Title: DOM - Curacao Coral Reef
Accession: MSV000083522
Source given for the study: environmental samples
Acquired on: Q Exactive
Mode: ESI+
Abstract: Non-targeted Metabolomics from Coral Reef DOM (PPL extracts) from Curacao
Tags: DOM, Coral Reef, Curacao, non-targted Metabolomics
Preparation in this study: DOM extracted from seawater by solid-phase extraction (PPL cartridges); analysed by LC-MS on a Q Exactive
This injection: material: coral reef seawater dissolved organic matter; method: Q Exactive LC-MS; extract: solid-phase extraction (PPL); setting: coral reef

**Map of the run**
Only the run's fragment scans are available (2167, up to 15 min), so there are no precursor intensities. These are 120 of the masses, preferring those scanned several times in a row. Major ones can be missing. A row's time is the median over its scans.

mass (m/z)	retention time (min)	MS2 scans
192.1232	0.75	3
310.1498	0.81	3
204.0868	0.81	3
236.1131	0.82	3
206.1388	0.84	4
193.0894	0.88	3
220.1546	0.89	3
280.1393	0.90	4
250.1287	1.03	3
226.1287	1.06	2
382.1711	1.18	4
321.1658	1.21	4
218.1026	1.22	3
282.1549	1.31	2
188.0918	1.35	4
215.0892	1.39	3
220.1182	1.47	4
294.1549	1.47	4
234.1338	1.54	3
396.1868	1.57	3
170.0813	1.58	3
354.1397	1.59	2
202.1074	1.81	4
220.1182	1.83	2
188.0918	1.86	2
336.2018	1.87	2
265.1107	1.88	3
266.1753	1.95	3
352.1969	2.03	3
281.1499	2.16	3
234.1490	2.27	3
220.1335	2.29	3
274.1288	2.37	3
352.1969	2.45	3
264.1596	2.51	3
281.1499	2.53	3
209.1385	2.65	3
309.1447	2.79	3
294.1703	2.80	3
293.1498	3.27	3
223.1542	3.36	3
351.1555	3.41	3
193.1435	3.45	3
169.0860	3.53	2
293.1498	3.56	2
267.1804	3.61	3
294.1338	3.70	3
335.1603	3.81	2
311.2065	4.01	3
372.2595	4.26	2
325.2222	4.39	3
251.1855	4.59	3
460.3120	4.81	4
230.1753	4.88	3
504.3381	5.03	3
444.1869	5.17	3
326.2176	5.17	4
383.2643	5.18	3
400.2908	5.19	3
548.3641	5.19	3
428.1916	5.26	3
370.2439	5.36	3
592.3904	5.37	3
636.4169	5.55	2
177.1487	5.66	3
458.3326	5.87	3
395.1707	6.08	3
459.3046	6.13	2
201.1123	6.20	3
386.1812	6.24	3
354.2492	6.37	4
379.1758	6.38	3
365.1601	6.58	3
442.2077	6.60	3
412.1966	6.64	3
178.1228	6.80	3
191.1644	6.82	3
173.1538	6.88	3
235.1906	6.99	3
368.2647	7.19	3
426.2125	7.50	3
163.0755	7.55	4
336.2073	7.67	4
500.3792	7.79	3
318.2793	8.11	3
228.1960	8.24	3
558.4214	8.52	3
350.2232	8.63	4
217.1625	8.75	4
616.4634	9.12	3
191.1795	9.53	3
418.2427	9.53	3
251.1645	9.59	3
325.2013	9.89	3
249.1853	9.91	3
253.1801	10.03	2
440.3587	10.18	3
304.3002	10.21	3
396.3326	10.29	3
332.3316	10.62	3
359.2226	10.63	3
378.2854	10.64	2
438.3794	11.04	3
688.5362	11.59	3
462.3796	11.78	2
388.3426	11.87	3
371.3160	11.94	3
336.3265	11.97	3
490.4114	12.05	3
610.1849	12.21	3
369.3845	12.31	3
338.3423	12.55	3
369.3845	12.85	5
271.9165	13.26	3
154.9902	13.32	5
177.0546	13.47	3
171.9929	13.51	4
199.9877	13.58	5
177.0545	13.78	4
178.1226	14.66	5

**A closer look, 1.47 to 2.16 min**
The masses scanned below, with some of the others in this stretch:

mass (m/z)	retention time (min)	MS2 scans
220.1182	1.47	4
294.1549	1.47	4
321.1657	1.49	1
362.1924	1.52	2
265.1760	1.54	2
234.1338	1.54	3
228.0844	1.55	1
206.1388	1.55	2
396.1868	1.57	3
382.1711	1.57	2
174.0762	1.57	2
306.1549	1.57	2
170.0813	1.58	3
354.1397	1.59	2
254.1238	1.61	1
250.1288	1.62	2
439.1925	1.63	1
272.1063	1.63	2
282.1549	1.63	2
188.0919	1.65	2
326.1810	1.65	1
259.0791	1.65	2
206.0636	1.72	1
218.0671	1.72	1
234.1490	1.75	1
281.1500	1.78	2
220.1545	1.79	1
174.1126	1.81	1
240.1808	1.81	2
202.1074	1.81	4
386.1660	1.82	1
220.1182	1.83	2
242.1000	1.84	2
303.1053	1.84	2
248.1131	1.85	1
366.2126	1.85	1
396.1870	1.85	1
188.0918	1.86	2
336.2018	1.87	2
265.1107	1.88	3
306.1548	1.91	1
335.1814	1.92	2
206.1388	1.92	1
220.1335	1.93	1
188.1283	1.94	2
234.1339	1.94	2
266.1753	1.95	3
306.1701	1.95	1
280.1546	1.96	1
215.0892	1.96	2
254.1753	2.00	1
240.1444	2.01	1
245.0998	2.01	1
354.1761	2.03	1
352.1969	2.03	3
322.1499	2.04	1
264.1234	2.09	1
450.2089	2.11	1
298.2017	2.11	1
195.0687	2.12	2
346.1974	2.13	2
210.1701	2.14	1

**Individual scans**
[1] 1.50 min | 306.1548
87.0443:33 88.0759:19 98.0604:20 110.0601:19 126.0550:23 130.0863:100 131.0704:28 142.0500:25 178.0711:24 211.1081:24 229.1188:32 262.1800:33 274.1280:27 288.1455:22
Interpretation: Tentative composition C13H24NO7+.
Peaks: m/z 87.0443 C4H7O2+ | m/z 88.0759 C4H10NO+ | m/z 98.0604 C5H8NO+ | m/z 110.0601 C6H8NO+ | m/z 126.0550 C6H8NO2+ | m/z 130.0863 C6H12NO2+ | m/z 131.0704 C6H11O3+ | m/z 142.0500 C6H8NO3+ | m/z 178.0711 C6H12NO5+ | m/z 274.1280 C12H20NO6+ loss of CH4O

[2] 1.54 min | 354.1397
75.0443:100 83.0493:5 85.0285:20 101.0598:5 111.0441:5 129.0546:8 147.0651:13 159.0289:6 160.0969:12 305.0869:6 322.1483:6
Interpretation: Composition C13H24NO10+; not identified further.
Peaks: m/z 75.0443 C3H7O2+ | m/z 83.0493 C5H7O+ | m/z 85.0285 C4H5O2+ | m/z 101.0598 C5H9O2+ | m/z 111.0441 C6H7O2+ | m/z 129.0546 C6H9O3+ | m/z 147.0651 C6H11O4+ | m/z 159.0289 C6H7O5+ | m/z 160.0969 C7H14NO3+ | m/z 305.0869 C12H17O9+

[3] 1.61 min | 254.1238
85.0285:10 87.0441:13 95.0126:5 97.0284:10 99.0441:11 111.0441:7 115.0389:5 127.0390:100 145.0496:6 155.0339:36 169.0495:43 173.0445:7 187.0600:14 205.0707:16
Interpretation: Likely formula C9H16O7 ([M+NH4]+, ion C9H20NO7+).
Peaks: m/z 85.0285 C4H5O2+ | m/z 87.0441 C4H7O2+ | m/z 95.0126 C5H3O2+ | m/z 97.0284 C5H5O2+ | m/z 99.0441 C5H7O2+ | m/z 111.0441 C6H7O2+ | m/z 115.0389 C5H7O3+ | m/z 127.0390 C6H7O3+ | m/z 145.0496 C6H9O4+ | m/z 155.0339 C7H7O4+ | m/z 169.0495 C8H9O4+ | m/z 173.0445 C7H9O5+ | m/z 187.0600 C8H11O5+ | m/z 205.0707 C8H13O6+

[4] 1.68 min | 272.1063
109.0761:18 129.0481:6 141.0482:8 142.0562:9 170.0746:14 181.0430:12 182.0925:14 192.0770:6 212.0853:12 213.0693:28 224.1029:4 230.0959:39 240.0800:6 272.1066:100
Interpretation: Likely formula C11H17N3O3S ([M+H]+, ion C11H18N3O3S+). Likely class: Carboxylic acids and derivatives.
Ranked candidates for C11H17N3O3S [M+H]+: COC(=O)C(Cc1c(SC)ncn1C)NC(C)=O (in silico) (11%) | something else (89%)
Peaks: m/z 109.0761 C6H9N2+ | m/z 129.0481 C5H9N2S+ | m/z 141.0482 C6H9N2S+ | m/z 170.0746 C7H12N3S+ | m/z 181.0430 C8H9N2OS+ loss of C3H9NO2 | m/z 182.0925 C8H12N3O2+ loss of C3H6OS | m/z 192.0770 C9H10N3O2+ | m/z 212.0853 C9H14N3OS+ loss of C2H4O2 | m/z 213.0693 C9H13N2O2S+ loss of C2H5NO | m/z 224.1029 C10H14N3O3+ loss of CH4S | m/z 230.0959 C9H16N3O2S+ loss of C2H2O | m/z 240.0800 C10H14N3O2S+ loss of CH4O | m/z 272.1066 precursor

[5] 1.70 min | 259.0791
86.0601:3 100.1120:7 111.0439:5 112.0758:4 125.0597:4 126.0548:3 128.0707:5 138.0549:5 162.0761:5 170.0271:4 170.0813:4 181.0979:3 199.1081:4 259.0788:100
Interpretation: Appears at about the same time as scan 3, and together they fit one molecule, C9H16O7, as [M+NH4]+ there and [M+Na]+ here. So this ion is probably C9H16NaO7+.

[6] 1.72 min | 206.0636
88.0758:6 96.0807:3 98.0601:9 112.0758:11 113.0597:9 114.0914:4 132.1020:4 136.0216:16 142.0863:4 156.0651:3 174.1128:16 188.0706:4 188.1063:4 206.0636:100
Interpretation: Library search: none. Formula: undetermined. Low-mass fragments fit 156.0651 C7H10NO3+.

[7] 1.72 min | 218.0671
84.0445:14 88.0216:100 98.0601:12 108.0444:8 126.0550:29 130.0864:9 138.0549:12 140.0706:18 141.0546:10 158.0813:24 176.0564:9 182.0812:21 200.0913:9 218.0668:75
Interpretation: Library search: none. Formula: undetermined. Low-mass fragments fit 158.0813 C7H12NO3+, 141.0546 C7H9O3+, 140.0706 C7H10NO2+, 138.0549 C7H8NO2+, 130.0864 C6H12NO2+, 126.0550 C6H8NO2+, 108.0444 C6H6NO+, 98.0601 C5H8NO+, 84.0445 C4H6NO+.

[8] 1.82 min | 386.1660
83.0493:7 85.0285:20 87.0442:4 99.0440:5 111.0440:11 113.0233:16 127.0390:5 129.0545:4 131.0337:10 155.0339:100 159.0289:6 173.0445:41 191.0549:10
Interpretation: Likely formula C14H24O11 ([M+NH4]+, ion C14H28NO11+). Likely class: Organooxygen compounds.
Peaks: m/z 83.0493 C5H7O+ | m/z 85.0285 C4H5O2+ | m/z 87.0442 C4H7O2+ | m/z 99.0440 C5H7O2+ | m/z 111.0440 C6H7O2+ | m/z 113.0233 C5H5O3+ | m/z 127.0390 C6H7O3+ | m/z 129.0545 C6H9O3+ | m/z 131.0337 C5H7O4+ | m/z 155.0339 C7H7O4+ | m/z 159.0289 C6H7O5+ | m/z 173.0445 C7H9O5+ | m/z 191.0549 C7H11O6+

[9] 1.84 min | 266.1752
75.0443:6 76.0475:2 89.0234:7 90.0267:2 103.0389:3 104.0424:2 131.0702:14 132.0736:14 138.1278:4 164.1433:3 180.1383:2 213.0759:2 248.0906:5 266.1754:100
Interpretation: Composition C15H24NO3+; not identified further.
Peaks: m/z 75.0443 C3H7O2+ | m/z 89.0234 C3H5O3+ | m/z 103.0389 C4H7O3+ | m/z 131.0702 C6H11O3+ | m/z 138.1278 C9H16N+ | m/z 164.1433 C11H18N+ | m/z 180.1383 C11H18NO+ loss of C4H6O2 | m/z 266.1754 precursor

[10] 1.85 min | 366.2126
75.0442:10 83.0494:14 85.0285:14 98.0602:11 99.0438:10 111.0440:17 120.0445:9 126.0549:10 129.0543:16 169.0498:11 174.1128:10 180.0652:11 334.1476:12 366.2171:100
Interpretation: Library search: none. Formula candidates: C16H32NO8+, score 0.85. If C16H32NO8+: fragments: 180.0652 C9H10NO3+, 174.1128 C8H16NO3+, 169.0498 C8H9O4+, 129.0543 C6H9O3+, 111.0440 C6H7O2+, 99.0438 C5H7O2+, 85.0285 C4H5O2+, 83.0494 C5H7O+, 75.0442 C3H7O2+.

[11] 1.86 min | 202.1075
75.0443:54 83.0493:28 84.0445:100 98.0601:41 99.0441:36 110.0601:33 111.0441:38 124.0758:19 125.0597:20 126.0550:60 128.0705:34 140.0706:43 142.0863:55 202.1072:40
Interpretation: Composition C9H16NO4+; not identified further. May be an in-source fragment.
Peaks: m/z 75.0443 C3H7O2+ | m/z 83.0493 C5H7O+ | m/z 84.0445 C4H6NO+ | m/z 98.0601 C5H8NO+ | m/z 99.0441 C5H7O2+ | m/z 110.0601 C6H8NO+ loss of C3H8O3 | m/z 111.0441 C6H7O2+ loss of C3H9NO2 | m/z 124.0758 C7H10NO+ loss of C2H6O3 | m/z 125.0597 C7H9O2+ loss of C2H7NO2 | m/z 126.0550 C6H8NO2+ loss of C3H8O2 | m/z 128.0705 C6H10NO2+ loss of C3H6O2 | m/z 140.0706 C7H10NO2+ loss of C2H6O2 | m/z 142.0863 C7H12NO2+ loss of C2H4O2 | m/z 202.1072 precursor

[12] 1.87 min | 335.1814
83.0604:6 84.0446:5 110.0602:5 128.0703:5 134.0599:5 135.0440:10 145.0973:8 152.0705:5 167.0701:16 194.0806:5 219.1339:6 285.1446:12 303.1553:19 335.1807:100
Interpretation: Best formula C14H26N2O7 as [M+H]+; not identified further.
Peaks: m/z 83.0604 C4H7N2+ | m/z 84.0446 C4H6NO+ | m/z 110.0602 C6H8NO+ | m/z 128.0703 C6H10NO2+ | m/z 134.0599 C8H8NO+ | m/z 135.0440 C8H7O2+ | m/z 145.0973 C6H13N2O2+ | m/z 152.0705 C8H10NO2+ | m/z 167.0701 C9H11O3+ | m/z 219.1339 C9H19N2O4+ | m/z 285.1446 C13H21N2O5+ | m/z 303.1553 C13H23N2O6+ loss of CH4O | m/z 335.1807 precursor

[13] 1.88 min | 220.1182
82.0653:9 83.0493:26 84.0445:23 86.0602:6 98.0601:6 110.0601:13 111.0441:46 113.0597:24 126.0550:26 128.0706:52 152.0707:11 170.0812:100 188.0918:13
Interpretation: Composition C9H18NO5+; not identified further. Likely class: Organooxygen compounds.
Peaks: m/z 82.0653 C5H8N+ | m/z 83.0493 C5H7O+ | m/z 84.0445 C4H6NO+ | m/z 86.0602 C4H8NO+ | m/z 98.0601 C5H8NO+ | m/z 110.0601 C6H8NO+ | m/z 111.0441 C6H7O2+ | m/z 113.0597 C6H9O2+ | m/z 126.0550 C6H8NO2+ | m/z 128.0706 C6H10NO2+ loss of C3H8O3 | m/z 152.0707 C8H10NO2+ | m/z 170.0812 C8H12NO3+ | m/z 188.0918 C8H14NO4+ loss of CH4O

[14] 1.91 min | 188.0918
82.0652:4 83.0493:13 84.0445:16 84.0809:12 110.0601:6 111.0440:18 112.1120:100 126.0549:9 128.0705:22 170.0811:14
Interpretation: Composition C8H14NO4+; not identified further. May be an in-source fragment.
Peaks: m/z 82.0652 C5H8N+ | m/z 83.0493 C5H7O+ | m/z 84.0445 C4H6NO+ | m/z 84.0809 C5H10N+ | m/z 110.0601 C6H8NO+ loss of C2H6O3 | m/z 111.0440 C6H7O2+ loss of C2H7NO2 | m/z 126.0549 C6H8NO2+ loss of C2H6O2 | m/z 128.0705 C6H10NO2+ loss of C2H4O2 | m/z 170.0811 C8H12NO3+ loss of H2O

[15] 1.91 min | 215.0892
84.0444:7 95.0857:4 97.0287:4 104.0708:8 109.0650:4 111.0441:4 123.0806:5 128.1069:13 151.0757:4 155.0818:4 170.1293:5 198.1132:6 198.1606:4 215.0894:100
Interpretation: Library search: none. Formula: undetermined. Low-mass fragments fit 155.0818 C7H11N2O2+, 104.0708 C4H10NO2+, 84.0444 C4H6NO+. Possible markers: 84.0444 (glutamate or glutamine fragment).

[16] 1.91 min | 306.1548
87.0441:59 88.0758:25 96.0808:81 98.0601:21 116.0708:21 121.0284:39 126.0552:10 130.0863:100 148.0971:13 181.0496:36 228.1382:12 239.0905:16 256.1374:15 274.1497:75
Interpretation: Tentative composition C13H24NO7+.
Ranked candidates for C13H23NO7 [M+H]+: CC1OCC(O)C(O)C1NC1C=C(CO)C(O)C(O)C1O (13%) | COCCOC(=O)CCC(=O)OCN(C)CCC(=O)OC (6%) | something else (81%)
Peaks: m/z 87.0441 C4H7O2+ | m/z 88.0758 C4H10NO+ | m/z 96.0808 C6H10N+ | m/z 98.0601 C5H8NO+ | m/z 116.0708 C5H10NO2+ | m/z 121.0284 C7H5O2+ | m/z 126.0552 C6H8NO2+ | m/z 130.0863 C6H12NO2+ | m/z 148.0971 C6H14NO3+ | m/z 239.0905 C12H15O5+

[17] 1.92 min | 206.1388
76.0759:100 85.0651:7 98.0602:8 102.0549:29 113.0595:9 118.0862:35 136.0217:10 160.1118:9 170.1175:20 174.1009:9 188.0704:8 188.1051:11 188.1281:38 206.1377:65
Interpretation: Composition C9H20NO4+; not identified further. Likely class: Fatty Acyls.
Peaks: m/z 76.0759 C3H10NO+ | m/z 85.0651 C5H9O+ | m/z 98.0602 C5H8NO+ | m/z 102.0549 C4H8NO2+ | m/z 113.0595 C6H9O2+ | m/z 118.0862 C5H12NO2+ loss of C4H8O2 | m/z 170.1175 C9H16NO2+ loss of 2 H2O | m/z 188.1281 C9H18NO3+ loss of H2O | m/z 206.1377 precursor

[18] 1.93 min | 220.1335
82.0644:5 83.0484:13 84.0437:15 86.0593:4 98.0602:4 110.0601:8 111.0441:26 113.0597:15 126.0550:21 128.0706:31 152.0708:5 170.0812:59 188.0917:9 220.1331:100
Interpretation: Likely formula C13H17NO2 ([M+H]+, ion C13H18NO2+).
Peaks: m/z 82.0644 C5H8N+ | m/z 83.0484 C5H7O+ | m/z 84.0437 C4H6NO+ | m/z 86.0593 C4H8NO+ | m/z 98.0602 C5H8NO+ | m/z 110.0601 C6H8NO+ | m/z 111.0441 C6H7O2+ | m/z 113.0597 C6H9O2+ | m/z 126.0550 C6H8NO2+ loss of C7H10 | m/z 128.0706 C6H10NO2+ loss of C7H8 | m/z 152.0708 C8H10NO2+ loss of C5H8 | m/z 220.1331 precursor

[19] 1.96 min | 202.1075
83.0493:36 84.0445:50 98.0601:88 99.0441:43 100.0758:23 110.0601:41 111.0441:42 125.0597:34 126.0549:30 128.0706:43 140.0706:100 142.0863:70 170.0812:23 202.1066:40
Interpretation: Composition C9H16NO4+; not identified further. May be an in-source fragment.
Peaks: m/z 83.0493 C5H7O+ | m/z 84.0445 C4H6NO+ | m/z 98.0601 C5H8NO+ | m/z 99.0441 C5H7O2+ | m/z 100.0758 C5H10NO+ | m/z 110.0601 C6H8NO+ loss of C3H8O3 | m/z 111.0441 C6H7O2+ loss of C3H9NO2 | m/z 125.0597 C7H9O2+ loss of C2H7NO2 | m/z 126.0549 C6H8NO2+ loss of C3H8O2 | m/z 128.0706 C6H10NO2+ loss of C3H6O2 | m/z 140.0706 C7H10NO2+ loss of C2H6O2 | m/z 142.0863 C7H12NO2+ loss of C2H4O2 | m/z 170.0812 C8H12NO3+ loss of CH4O | m/z 202.1066 precursor

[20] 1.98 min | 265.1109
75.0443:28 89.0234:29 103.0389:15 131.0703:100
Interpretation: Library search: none. Formula candidates: C11H21O5S+, score 0.62. Top candidate: [M+H]+ of C11H20O5S. If C11H21O5S+: assigned product ions: 131.0703 C6H11O3+, 103.0389 C4H7O3+, 89.0234 C3H5O3+, 75.0443 C3H7O2+.

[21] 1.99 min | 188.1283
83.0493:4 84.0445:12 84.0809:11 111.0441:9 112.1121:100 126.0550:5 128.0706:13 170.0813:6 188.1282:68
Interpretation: Composition C9H18NO3+; not identified further.
Peaks: m/z 83.0493 C5H7O+ | m/z 84.0445 C4H6NO+ | m/z 84.0809 C5H10N+ | m/z 111.0441 C6H7O2+ | m/z 112.1121 C7H14N+ loss of C2H4O3 | m/z 126.0550 C6H8NO2+ | m/z 128.0706 C6H10NO2+ loss of C3H8O | m/z 188.1282 precursor

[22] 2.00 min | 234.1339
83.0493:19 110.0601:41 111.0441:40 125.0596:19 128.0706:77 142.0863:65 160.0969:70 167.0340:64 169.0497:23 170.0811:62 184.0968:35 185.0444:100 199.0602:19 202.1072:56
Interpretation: Likely formula C10H19NO5 ([M+H]+, ion C10H20NO5+). Likely class: Organooxygen compounds.
Peaks: m/z 83.0493 C5H7O+ | m/z 110.0601 C6H8NO+ | m/z 111.0441 C6H7O2+ | m/z 125.0596 C7H9O2+ | m/z 128.0706 C6H10NO2+ | m/z 142.0863 C7H12NO2+ loss of C3H8O3 | m/z 160.0969 C7H14NO3+ loss of C3H6O2 | m/z 170.0811 C8H12NO3+ | m/z 184.0968 C9H14NO3+ | m/z 202.1072 C9H16NO4+ loss of CH4O

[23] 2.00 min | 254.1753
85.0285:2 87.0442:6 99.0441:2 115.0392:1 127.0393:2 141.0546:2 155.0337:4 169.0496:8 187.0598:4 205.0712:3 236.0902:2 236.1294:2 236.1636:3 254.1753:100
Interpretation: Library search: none. Formula: undetermined. Precursor loses H2O to 236.1636. Low-mass fragments fit 141.0546 C7H9O3+, 127.0393 C6H7O3+, 115.0392 C5H7O3+, 99.0441 C5H7O2+, 87.0442 C4H7O2+, 85.0285 C4H5O2+.

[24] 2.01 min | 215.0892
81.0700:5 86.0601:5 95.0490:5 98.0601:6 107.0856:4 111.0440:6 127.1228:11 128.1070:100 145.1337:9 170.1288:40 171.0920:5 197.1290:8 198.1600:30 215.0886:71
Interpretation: Tentative composition C8H16NaO5+. This spectrum alone may not be enough to confirm it.

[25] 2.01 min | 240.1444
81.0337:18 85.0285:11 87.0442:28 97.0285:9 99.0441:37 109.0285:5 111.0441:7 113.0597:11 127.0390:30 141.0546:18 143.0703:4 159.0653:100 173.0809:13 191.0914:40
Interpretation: Composition C9H22NO6+; not identified further.
Peaks: m/z 81.0337 C5H5O+ | m/z 85.0285 C4H5O2+ | m/z 87.0442 C4H7O2+ | m/z 97.0285 C5H5O2+ | m/z 99.0441 C5H7O2+ | m/z 109.0285 C6H5O2+ | m/z 111.0441 C6H7O2+ | m/z 113.0597 C6H9O2+ | m/z 127.0390 C6H7O3+ | m/z 141.0546 C7H9O3+ | m/z 143.0703 C7H11O3+ | m/z 159.0653 C7H11O4+ | m/z 173.0809 C8H13O4+ | m/z 191.0914 C8H15O5+

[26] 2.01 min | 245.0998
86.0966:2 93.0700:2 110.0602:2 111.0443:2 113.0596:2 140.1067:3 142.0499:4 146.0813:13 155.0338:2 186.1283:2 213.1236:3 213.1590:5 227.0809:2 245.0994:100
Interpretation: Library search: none. Formula: undetermined. Low-mass fragments fit 140.1067 C8H14NO+, 110.0602 C6H8NO+, 93.0700 C7H9+, 86.0966 C5H12N+.

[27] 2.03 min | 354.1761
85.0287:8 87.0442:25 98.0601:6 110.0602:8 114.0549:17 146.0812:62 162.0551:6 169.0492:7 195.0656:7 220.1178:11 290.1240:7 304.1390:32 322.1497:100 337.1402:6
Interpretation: Likely formula C14H27NO9 ([M+H]+, ion C14H28NO9+).
Peaks: m/z 85.0287 C4H5O2+ | m/z 87.0442 C4H7O2+ | m/z 98.0601 C5H8NO+ | m/z 110.0602 C6H8NO+ | m/z 114.0549 C5H8NO2+ | m/z 146.0812 C6H12NO3+ | m/z 162.0551 C9H8NO2+ | m/z 169.0492 C8H9O4+ | m/z 220.1178 C9H18NO5+ | m/z 290.1240 C12H20NO7+ | m/z 304.1390 C13H22NO7+ | m/z 322.1497 C13H24NO8+ loss of CH4O

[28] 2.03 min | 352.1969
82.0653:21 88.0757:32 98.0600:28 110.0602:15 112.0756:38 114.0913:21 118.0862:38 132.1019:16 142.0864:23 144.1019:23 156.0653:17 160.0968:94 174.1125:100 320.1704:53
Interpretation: Likely formula C15H29NO8 ([M+H]+, ion C15H30NO8+). Likely class: Organooxygen compounds.
Peaks: m/z 82.0653 C5H8N+ | m/z 88.0757 C4H10NO+ | m/z 98.0600 C5H8NO+ | m/z 110.0602 C6H8NO+ | m/z 112.0756 C6H10NO+ | m/z 114.0913 C6H12NO+ | m/z 118.0862 C5H12NO2+ | m/z 132.1019 C6H14NO2+ | m/z 142.0864 C7H12NO2+ | m/z 144.1019 C7H14NO2+ | m/z 156.0653 C7H10NO3+ | m/z 160.0968 C7H14NO3+ | m/z 174.1125 C8H16NO3+ | m/z 320.1704 C14H26NO7+ loss of CH4O

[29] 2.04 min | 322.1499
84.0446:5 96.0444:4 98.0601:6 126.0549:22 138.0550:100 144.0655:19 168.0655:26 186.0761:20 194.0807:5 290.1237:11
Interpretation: Composition C13H24NO8+; not identified further. Likely class: Organooxygen compounds.
Peaks: m/z 84.0446 C4H6NO+ | m/z 96.0444 C5H6NO+ | m/z 98.0601 C5H8NO+ | m/z 126.0549 C6H8NO2+ | m/z 138.0550 C7H8NO2+ | m/z 144.0655 C6H10NO3+ | m/z 168.0655 C8H10NO3+ | m/z 186.0761 C8H12NO4+ | m/z 194.0807 C10H12NO3+ | m/z 290.1237 C12H20NO7+ loss of CH4O

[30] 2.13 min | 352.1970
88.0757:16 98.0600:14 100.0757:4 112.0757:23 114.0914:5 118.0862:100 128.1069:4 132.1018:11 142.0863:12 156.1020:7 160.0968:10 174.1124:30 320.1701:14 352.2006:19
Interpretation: Likely formula C15H29NO8 ([M+H]+, ion C15H30NO8+). Likely class: Organooxygen compounds.
Peaks: m/z 88.0757 C4H10NO+ | m/z 98.0600 C5H8NO+ | m/z 100.0757 C5H10NO+ | m/z 112.0757 C6H10NO+ | m/z 114.0914 C6H12NO+ | m/z 118.0862 C5H12NO2+ | m/z 128.1069 C7H14NO+ | m/z 132.1018 C6H14NO2+ | m/z 142.0863 C7H12NO2+ | m/z 156.1020 C8H14NO2+ | m/z 160.0968 C7H14NO3+ | m/z 174.1124 C8H16NO3+ | m/z 320.1701 C14H26NO7+ loss of CH4O | m/z 352.2006 precursor

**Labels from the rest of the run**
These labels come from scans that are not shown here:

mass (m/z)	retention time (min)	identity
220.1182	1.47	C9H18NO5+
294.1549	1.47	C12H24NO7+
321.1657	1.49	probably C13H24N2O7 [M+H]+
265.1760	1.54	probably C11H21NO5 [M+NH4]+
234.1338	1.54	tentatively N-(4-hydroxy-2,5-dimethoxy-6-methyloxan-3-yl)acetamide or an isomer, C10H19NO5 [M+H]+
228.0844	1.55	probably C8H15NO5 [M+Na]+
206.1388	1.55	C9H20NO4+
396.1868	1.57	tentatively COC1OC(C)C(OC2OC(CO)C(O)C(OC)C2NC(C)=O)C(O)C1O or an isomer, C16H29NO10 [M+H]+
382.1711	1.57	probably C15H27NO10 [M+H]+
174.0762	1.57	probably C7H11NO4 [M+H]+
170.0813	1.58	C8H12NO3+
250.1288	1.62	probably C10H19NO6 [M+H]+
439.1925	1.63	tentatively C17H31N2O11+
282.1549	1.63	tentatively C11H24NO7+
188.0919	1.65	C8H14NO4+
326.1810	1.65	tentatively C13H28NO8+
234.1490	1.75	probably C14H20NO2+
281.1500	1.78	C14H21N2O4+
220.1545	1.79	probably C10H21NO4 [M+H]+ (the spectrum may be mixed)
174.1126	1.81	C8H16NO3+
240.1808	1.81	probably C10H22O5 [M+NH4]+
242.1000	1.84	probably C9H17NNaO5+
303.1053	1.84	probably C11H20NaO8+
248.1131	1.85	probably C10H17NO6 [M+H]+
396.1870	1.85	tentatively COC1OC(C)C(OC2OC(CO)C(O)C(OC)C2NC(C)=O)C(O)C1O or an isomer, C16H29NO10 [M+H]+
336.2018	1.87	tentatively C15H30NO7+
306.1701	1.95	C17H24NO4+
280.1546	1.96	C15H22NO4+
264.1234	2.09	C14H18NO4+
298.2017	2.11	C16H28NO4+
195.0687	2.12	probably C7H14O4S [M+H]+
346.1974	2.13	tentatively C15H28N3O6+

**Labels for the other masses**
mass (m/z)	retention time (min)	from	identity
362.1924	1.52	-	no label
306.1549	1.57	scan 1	tentatively C13H24NO7+
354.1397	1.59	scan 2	C13H24NO10+
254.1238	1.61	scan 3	probably C9H16O7 [M+NH4]+
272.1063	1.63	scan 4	probably C11H17N3O3S [M+H]+
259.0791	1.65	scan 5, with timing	probably [M+Na]+ of the molecule that gives 254.1238 (C9H16O7)
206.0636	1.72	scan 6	no label
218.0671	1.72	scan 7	no label
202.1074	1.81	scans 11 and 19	C9H16NO4+
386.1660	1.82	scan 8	probably C14H24O11 [M+NH4]+
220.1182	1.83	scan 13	C9H18NO5+
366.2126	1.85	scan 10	no label
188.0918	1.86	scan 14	probably C8H14NO4+
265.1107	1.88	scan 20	no label
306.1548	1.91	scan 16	tentatively C13H24NO7+
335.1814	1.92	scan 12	probably C14H26N2O7 [M+H]+
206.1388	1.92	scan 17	C9H20NO4+
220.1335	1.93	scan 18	probably C13H17NO2 [M+H]+
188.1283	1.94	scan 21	C9H18NO3+
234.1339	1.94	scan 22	probably C10H19NO5 [M+H]+
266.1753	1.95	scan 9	C15H24NO3+
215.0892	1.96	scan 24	tentatively C8H16NaO5+
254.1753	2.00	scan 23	no label
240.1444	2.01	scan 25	C9H22NO6+
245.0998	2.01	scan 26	no label
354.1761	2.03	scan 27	probably C14H27NO9 [M+H]+
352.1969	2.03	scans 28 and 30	probably C15H29NO8 [M+H]+
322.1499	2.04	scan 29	C13H24NO8+
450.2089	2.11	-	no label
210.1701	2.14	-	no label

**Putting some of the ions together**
- At 1.61 min, 2 masses probably come from one molecule, C9H16O7: 254.1238 [M+NH4]+ and 259.0791 [M+Na]+.